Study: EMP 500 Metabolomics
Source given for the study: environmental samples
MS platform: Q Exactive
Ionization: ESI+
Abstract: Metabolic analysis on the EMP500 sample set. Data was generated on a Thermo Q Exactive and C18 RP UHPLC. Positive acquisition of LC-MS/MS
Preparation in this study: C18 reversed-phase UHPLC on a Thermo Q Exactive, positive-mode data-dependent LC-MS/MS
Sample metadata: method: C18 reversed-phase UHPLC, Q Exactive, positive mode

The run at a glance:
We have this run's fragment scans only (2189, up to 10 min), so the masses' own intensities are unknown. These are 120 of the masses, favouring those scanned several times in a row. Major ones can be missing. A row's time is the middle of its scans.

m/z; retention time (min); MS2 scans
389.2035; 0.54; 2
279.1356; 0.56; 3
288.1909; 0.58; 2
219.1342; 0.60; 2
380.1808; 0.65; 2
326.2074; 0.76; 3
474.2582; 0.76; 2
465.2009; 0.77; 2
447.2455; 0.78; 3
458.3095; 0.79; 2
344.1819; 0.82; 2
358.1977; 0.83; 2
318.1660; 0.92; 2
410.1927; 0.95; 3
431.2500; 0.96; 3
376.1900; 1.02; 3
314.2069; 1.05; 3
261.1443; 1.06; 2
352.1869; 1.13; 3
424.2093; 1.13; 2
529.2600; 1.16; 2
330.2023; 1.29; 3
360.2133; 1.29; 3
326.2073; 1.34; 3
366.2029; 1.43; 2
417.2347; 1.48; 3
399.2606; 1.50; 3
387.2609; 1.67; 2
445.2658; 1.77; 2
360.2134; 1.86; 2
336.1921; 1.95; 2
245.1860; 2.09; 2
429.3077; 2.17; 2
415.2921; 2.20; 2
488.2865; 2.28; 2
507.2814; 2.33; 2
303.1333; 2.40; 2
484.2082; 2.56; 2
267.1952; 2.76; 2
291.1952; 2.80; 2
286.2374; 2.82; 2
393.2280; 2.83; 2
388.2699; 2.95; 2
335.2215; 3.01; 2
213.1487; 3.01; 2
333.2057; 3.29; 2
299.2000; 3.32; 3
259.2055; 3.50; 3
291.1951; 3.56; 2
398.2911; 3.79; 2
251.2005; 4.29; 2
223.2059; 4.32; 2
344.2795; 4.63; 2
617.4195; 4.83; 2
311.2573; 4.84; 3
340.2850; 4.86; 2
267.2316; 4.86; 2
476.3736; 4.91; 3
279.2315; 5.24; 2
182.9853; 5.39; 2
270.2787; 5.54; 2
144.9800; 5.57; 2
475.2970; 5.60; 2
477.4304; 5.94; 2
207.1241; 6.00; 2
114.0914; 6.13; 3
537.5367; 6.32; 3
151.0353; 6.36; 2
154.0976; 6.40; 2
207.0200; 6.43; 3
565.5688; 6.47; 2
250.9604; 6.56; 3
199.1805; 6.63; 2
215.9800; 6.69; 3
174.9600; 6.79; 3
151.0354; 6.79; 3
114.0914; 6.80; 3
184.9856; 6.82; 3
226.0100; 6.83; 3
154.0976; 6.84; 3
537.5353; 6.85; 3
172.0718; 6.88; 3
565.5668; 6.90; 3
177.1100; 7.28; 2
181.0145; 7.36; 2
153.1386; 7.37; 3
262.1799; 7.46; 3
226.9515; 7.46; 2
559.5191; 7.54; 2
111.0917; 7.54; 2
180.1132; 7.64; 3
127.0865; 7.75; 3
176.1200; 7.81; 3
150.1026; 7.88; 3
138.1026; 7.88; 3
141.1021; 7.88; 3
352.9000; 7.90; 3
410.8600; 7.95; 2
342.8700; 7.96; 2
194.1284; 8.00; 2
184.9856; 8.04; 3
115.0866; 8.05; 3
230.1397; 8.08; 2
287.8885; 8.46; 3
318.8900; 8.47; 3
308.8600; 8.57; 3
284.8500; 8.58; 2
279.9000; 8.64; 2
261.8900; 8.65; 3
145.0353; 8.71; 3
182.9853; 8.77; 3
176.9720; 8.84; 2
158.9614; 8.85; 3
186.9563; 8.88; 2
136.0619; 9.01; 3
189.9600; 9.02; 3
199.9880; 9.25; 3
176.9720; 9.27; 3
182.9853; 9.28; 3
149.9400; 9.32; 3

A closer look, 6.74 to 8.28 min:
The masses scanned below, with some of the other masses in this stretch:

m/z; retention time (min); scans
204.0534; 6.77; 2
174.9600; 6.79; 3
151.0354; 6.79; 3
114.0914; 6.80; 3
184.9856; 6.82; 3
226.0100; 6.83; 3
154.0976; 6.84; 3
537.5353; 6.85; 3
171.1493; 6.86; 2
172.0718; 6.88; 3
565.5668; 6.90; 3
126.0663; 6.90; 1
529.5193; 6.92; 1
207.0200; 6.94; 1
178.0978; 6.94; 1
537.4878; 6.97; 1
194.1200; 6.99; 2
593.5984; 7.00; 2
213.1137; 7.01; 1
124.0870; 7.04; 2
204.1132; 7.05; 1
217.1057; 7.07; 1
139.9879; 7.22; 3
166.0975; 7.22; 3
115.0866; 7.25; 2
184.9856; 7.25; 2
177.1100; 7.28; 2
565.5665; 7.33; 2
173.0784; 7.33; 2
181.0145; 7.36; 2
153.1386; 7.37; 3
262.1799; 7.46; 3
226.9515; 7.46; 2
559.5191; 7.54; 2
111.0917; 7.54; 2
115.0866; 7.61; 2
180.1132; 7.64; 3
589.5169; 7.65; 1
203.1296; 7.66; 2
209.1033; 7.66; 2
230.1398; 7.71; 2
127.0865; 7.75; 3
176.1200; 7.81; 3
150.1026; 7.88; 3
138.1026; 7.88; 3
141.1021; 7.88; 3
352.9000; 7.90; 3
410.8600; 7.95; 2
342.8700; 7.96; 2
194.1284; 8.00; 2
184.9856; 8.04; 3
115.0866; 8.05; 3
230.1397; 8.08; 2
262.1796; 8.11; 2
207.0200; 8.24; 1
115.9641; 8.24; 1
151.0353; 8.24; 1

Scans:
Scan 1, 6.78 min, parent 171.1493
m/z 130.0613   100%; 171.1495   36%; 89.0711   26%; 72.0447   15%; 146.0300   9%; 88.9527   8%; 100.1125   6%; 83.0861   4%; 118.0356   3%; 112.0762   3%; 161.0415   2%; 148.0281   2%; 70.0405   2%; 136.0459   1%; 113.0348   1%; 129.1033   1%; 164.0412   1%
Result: C9H19N2O+; most likely C9H18N2O as [M+H]+. No structure assigned. Some main peaks are unassigned, so the spectrum may be mixed.

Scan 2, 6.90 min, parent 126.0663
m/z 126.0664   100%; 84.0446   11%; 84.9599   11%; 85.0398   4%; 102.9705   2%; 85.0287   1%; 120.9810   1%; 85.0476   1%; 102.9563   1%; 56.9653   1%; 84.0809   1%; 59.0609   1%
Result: The ion is C5H8N3O+. A better scan would help confirm this.

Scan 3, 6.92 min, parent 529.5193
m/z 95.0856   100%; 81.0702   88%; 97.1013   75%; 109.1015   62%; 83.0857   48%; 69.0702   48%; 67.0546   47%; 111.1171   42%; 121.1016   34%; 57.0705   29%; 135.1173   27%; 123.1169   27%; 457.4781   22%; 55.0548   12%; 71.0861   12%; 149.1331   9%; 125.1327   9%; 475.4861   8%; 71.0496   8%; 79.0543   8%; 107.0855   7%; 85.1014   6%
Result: Candidate ion formulas, none certain: C33H69O4+ 0.65. The first would be C33H68O4 as [M+H]+. Under C33H69O4+: fragments: 475.4861 C33H63O+, 457.4781 C33H61+, 149.1331 C11H17+, 135.1173 C10H15+, 125.1327 C9H17+, 123.1169 C9H15+, 121.1016 C9H13+, 111.1171 C8H15+, 109.1015 C8H13+, 107.0855 C8H11+, 97.1013 C7H13+, 95.0856 C7H11+, 85.1014 C6H13+, 83.0857 C6H11+, 81.0702 C6H9+, 79.0543 C6H7+, 71.0861 C5H11+, 71.0496 C4H7O+, 69.0702 C5H9+, 67.0546 C5H7+, 57.0705 C4H9+, 55.0548 C4H7+.

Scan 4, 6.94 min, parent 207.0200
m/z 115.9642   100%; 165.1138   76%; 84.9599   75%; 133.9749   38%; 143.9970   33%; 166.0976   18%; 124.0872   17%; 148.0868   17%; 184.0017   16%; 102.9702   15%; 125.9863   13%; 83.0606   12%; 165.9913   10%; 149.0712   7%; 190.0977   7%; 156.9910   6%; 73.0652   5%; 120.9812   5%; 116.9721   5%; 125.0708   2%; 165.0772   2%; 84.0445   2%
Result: Probably not a sample metabolite as such: calcium adduct ion, CaC8H9NO3+. Estimated probability 0.66.

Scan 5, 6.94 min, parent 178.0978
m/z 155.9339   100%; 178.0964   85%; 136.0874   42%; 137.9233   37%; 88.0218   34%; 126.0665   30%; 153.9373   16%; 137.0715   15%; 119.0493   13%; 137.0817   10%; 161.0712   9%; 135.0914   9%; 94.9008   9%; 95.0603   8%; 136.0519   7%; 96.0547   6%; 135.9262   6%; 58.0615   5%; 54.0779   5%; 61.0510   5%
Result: Ion formula probably C9H12N3O+.

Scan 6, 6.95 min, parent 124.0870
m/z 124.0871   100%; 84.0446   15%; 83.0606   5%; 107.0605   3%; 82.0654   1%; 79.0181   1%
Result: The ion is C6H10N3+.

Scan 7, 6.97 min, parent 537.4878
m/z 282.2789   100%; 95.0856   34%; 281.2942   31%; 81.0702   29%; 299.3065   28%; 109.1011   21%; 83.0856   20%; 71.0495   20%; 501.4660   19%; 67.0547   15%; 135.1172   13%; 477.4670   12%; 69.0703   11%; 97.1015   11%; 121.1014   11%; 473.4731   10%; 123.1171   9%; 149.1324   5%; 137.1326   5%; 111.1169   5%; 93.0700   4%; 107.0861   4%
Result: Losses from the precursor: 2 H2O to 501.4660, C2H4O2 to 477.4670. Fragments with one fitting formula: 149.1324 C11H17+, 135.1172 C10H15+, 123.1171 C9H15+, 121.1014 C9H13+, 109.1011 C8H13+, 97.1015 C7H13+, 95.0856 C7H11+, 83.0856 C6H11+, 81.0702 C6H9+, 71.0495 C4H7O+, 69.0703 C5H9+, 67.0547 C5H7+.

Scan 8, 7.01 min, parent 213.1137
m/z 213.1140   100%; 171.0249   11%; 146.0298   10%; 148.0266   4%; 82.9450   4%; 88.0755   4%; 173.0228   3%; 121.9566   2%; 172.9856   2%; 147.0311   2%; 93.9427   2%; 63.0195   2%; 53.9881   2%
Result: The ion is C12H13N4+. Another ion of the same compound would help confirm this.

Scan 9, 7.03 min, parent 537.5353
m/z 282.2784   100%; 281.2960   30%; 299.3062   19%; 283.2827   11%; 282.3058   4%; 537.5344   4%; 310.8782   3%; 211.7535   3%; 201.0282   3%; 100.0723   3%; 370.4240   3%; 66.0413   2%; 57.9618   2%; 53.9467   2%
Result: [M+H]+ of C34H68N2O2; a weak lead is N-[2-(hexadecanoylamino)ethyl]hexadecanamide, CCCCCCCCCCCCCCCC(=O)NCCNC(=O)CCCCCCCCCCCCCCC or something close to it. Estimated probability 0.67. Likely class: Fatty Acyls.
Peak formulas, by exact mass:
  m/z 281.2960 C18H37N2+
  m/z 282.2784 C18H36NO+
  m/z 299.3062 C18H39N2O+
  m/z 537.5344 C34H69N2O2+ precursor

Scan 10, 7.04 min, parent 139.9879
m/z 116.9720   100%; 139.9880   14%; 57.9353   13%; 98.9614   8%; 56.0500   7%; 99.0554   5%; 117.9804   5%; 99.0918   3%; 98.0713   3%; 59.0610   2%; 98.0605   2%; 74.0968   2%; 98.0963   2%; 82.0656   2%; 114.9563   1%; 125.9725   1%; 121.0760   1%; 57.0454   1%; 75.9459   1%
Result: Probably not a sample metabolite as such: nickel adduct ion, NiC4H6N2+. Estimated probability 0.60.

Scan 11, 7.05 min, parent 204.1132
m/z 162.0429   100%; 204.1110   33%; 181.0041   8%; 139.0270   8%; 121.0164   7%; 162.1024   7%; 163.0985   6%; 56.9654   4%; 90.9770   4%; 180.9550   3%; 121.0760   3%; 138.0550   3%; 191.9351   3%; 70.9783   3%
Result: Ion formula probably C11H14N3O+. This spectrum alone may not be enough to confirm it. Some main peaks are unassigned, so the spectrum may be mixed.

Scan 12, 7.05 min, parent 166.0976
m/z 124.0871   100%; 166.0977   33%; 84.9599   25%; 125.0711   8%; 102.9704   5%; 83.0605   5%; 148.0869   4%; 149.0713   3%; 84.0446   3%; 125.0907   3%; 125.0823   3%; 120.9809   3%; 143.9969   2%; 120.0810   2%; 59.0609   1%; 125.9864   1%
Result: C8H12N3O+; most likely C8H11N3O as [M+H]+. No structure assigned. Estimated probability 0.87.
Structure candidates for C8H11N3O [M+H]+, most likely first:
  N-(2,4-diaminophenyl)acetamide, CC(=O)Nc1ccc(N)cc1N (0.08)
  CC(=O)Nc1cnc(C)nc1C (in silico) (0.05)
  N-(2,5-dimethylpyrimidin-4-yl)acetamide, CC(=O)Nc1nc(C)ncc1C (in silico) (0.03)
  not listed (0.84)
Peak formulas, by exact mass:
  m/z 83.0605 C4H7N2+ (C4H5NO lost)
  m/z 124.0871 C6H10N3+ (C2H2O lost)
  m/z 125.0711 C6H9N2O+ (C2H3N lost)
  m/z 166.0977 C8H12N3O+ precursor

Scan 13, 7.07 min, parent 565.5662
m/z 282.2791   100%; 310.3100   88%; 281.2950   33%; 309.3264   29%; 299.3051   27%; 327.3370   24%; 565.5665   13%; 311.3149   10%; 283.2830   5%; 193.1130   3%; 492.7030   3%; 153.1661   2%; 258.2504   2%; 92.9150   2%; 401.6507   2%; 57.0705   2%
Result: Likely N-[2-(hexadecanoylamino)ethyl]octadecanamide, CCCCCCCCCCCCCCCCCC(=O)NCCNC(=O)CCCCCCCCCCCCCCC or a close isomer (C36H72N2O2, [M+H]+). Estimated probability 0.73. Likely class: Fatty Acyls.
Peak formulas, by exact mass:
  m/z 281.2950 C18H37N2+
  m/z 282.2791 C18H36NO+
  m/z 299.3051 C18H39N2O+
  m/z 309.3264 C20H41N2+
  m/z 310.3100 C20H40NO+
  m/z 327.3370 C20H43N2O+
  m/z 565.5665 C36H73N2O2+ precursor

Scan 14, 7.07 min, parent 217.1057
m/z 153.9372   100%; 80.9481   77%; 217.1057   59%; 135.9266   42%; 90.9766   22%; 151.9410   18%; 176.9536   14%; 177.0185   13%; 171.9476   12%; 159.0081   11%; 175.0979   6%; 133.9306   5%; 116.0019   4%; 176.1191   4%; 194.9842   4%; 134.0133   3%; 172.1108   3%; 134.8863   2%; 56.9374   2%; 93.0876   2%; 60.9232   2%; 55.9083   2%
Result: Reads as inorganic or metal-containing ion. Estimated probability 0.80.

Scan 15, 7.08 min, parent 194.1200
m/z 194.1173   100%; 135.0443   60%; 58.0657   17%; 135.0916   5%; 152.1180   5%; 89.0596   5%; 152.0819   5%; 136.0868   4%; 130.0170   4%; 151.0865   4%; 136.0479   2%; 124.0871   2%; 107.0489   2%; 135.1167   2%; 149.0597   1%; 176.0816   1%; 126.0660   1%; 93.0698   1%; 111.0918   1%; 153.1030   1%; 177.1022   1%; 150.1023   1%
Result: C11H16NO2+; most likely C11H15NO2 as [M+H]+. No structure assigned. Estimated probability 0.88.
Peak formulas, by exact mass:
  m/z 58.0657 C3H8N+
  m/z 135.0443 C8H7O2+ (C3H9N lost)
  m/z 194.1173 C11H16NO2+ precursor

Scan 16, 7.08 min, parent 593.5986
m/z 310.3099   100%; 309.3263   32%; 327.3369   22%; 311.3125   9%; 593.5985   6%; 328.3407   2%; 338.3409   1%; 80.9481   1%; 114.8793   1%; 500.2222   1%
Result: Likely CCCCCCCCCCCCCCCCCC(=O)NCCNC(=O)CCCCCCCCCCCCCCCCC or a close isomer (C38H76N2O2, [M+H]+). Estimated probability 0.75. Likely class: Fatty Acyls.
Peak formulas, by exact mass:
  m/z 309.3263 C20H41N2+
  m/z 310.3099 C20H40NO+
  m/z 327.3369 C20H43N2O+
  m/z 593.5985 C38H77N2O2+ precursor

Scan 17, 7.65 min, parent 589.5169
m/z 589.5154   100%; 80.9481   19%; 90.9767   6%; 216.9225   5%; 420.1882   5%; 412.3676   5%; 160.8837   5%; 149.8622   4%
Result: Ion formula probably C36H70NaO4+. Another ion of the same compound would help confirm this.

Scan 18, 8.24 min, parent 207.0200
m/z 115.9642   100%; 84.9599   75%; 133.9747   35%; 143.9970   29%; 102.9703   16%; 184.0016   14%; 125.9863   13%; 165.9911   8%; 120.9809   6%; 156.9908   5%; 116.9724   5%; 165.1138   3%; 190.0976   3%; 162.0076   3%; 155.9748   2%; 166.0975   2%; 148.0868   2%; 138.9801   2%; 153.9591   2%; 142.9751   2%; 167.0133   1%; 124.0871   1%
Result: Reads as inorganic or metal-containing ion. Estimated probability 0.80.

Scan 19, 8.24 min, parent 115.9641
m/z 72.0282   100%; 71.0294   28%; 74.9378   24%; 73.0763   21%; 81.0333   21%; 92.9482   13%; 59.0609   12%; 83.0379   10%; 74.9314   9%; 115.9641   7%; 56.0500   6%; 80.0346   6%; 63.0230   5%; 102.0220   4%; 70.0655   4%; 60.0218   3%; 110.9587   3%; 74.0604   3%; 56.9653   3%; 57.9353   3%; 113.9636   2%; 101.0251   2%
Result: Probably not a sample metabolite as such: nickel adduct ion, NiC2H4NO+. A better scan would help confirm this. Estimated probability 0.76.

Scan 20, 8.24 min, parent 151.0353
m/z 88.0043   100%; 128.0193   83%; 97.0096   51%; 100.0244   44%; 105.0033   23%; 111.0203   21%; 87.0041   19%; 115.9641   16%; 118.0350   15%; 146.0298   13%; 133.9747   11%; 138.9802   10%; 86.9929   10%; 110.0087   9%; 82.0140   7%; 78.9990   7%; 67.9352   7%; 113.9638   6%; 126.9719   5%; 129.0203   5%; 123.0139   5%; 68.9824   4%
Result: Probably not a sample metabolite as such: magnesium adduct ion, MgC5H7N2O2+. A better scan would help confirm this. Estimated probability 0.80.

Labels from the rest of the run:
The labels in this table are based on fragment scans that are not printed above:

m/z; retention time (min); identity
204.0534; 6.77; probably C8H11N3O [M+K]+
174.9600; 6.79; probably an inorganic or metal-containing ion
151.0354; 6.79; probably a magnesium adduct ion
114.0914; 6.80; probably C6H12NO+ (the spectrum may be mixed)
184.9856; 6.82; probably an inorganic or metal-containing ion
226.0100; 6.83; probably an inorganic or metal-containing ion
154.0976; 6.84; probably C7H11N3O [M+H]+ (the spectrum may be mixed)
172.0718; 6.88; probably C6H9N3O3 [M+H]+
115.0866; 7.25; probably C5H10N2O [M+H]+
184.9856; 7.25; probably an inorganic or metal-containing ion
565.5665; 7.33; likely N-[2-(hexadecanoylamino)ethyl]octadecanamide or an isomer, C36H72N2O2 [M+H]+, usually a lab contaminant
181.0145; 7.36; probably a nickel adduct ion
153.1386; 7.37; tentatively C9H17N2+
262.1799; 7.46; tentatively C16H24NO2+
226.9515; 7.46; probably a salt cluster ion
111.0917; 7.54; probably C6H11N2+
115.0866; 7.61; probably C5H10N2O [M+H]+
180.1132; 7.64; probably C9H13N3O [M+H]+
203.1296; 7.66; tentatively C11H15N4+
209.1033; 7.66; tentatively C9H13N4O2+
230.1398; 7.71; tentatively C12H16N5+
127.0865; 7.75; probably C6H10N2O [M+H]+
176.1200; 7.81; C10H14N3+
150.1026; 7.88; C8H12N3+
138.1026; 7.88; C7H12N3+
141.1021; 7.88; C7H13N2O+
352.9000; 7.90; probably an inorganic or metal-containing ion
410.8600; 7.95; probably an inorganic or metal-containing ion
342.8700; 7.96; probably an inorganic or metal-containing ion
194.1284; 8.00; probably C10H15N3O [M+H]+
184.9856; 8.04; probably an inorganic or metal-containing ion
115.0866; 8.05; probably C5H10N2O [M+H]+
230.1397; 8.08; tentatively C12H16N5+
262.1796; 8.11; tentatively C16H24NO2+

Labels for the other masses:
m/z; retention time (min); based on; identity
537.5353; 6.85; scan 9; tentatively N-[2-(hexadecanoylamino)ethyl]hexadecanamide or an isomer, C34H68N2O2 [M+H]+, usually a lab contaminant
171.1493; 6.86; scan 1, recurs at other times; probably C9H18N2O [M+H]+ (the spectrum may be mixed) (perhaps background, or a peak's tail)
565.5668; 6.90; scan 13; likely N-[2-(hexadecanoylamino)ethyl]octadecanamide or an isomer, C36H72N2O2 [M+H]+, usually a lab contaminant
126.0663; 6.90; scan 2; probably C5H8N3O+
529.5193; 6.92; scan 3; unassigned
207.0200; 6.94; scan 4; probably a calcium adduct ion
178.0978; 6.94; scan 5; tentatively C9H12N3O+
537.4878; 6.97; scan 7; unassigned
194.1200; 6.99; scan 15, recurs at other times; probably C11H15NO2 [M+H]+ (perhaps background, or a peak's tail)
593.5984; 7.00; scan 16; likely CCCCCCCCCCCCCCCCCC(=O)NCCNC(=O)CCCCCCCCCCCCCCCCC or an isomer, C38H76N2O2 [M+H]+, usually a lab contaminant
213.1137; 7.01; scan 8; probably C12H13N4+
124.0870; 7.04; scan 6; probably C6H10N3+
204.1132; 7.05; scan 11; tentatively C11H14N3O+ (the spectrum may be mixed)
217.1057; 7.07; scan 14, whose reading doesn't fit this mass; unassigned
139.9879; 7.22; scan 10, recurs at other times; probably a nickel adduct ion (perhaps background, or a peak's tail)
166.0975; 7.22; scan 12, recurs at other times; probably C8H11N3O [M+H]+ (perhaps background, or a peak's tail)
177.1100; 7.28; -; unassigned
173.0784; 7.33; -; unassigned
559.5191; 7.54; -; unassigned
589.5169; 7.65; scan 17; tentatively C36H70NaO4+
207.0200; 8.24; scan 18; probably an inorganic or metal-containing ion
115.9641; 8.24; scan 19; probably a nickel adduct ion
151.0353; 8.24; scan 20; probably a magnesium adduct ion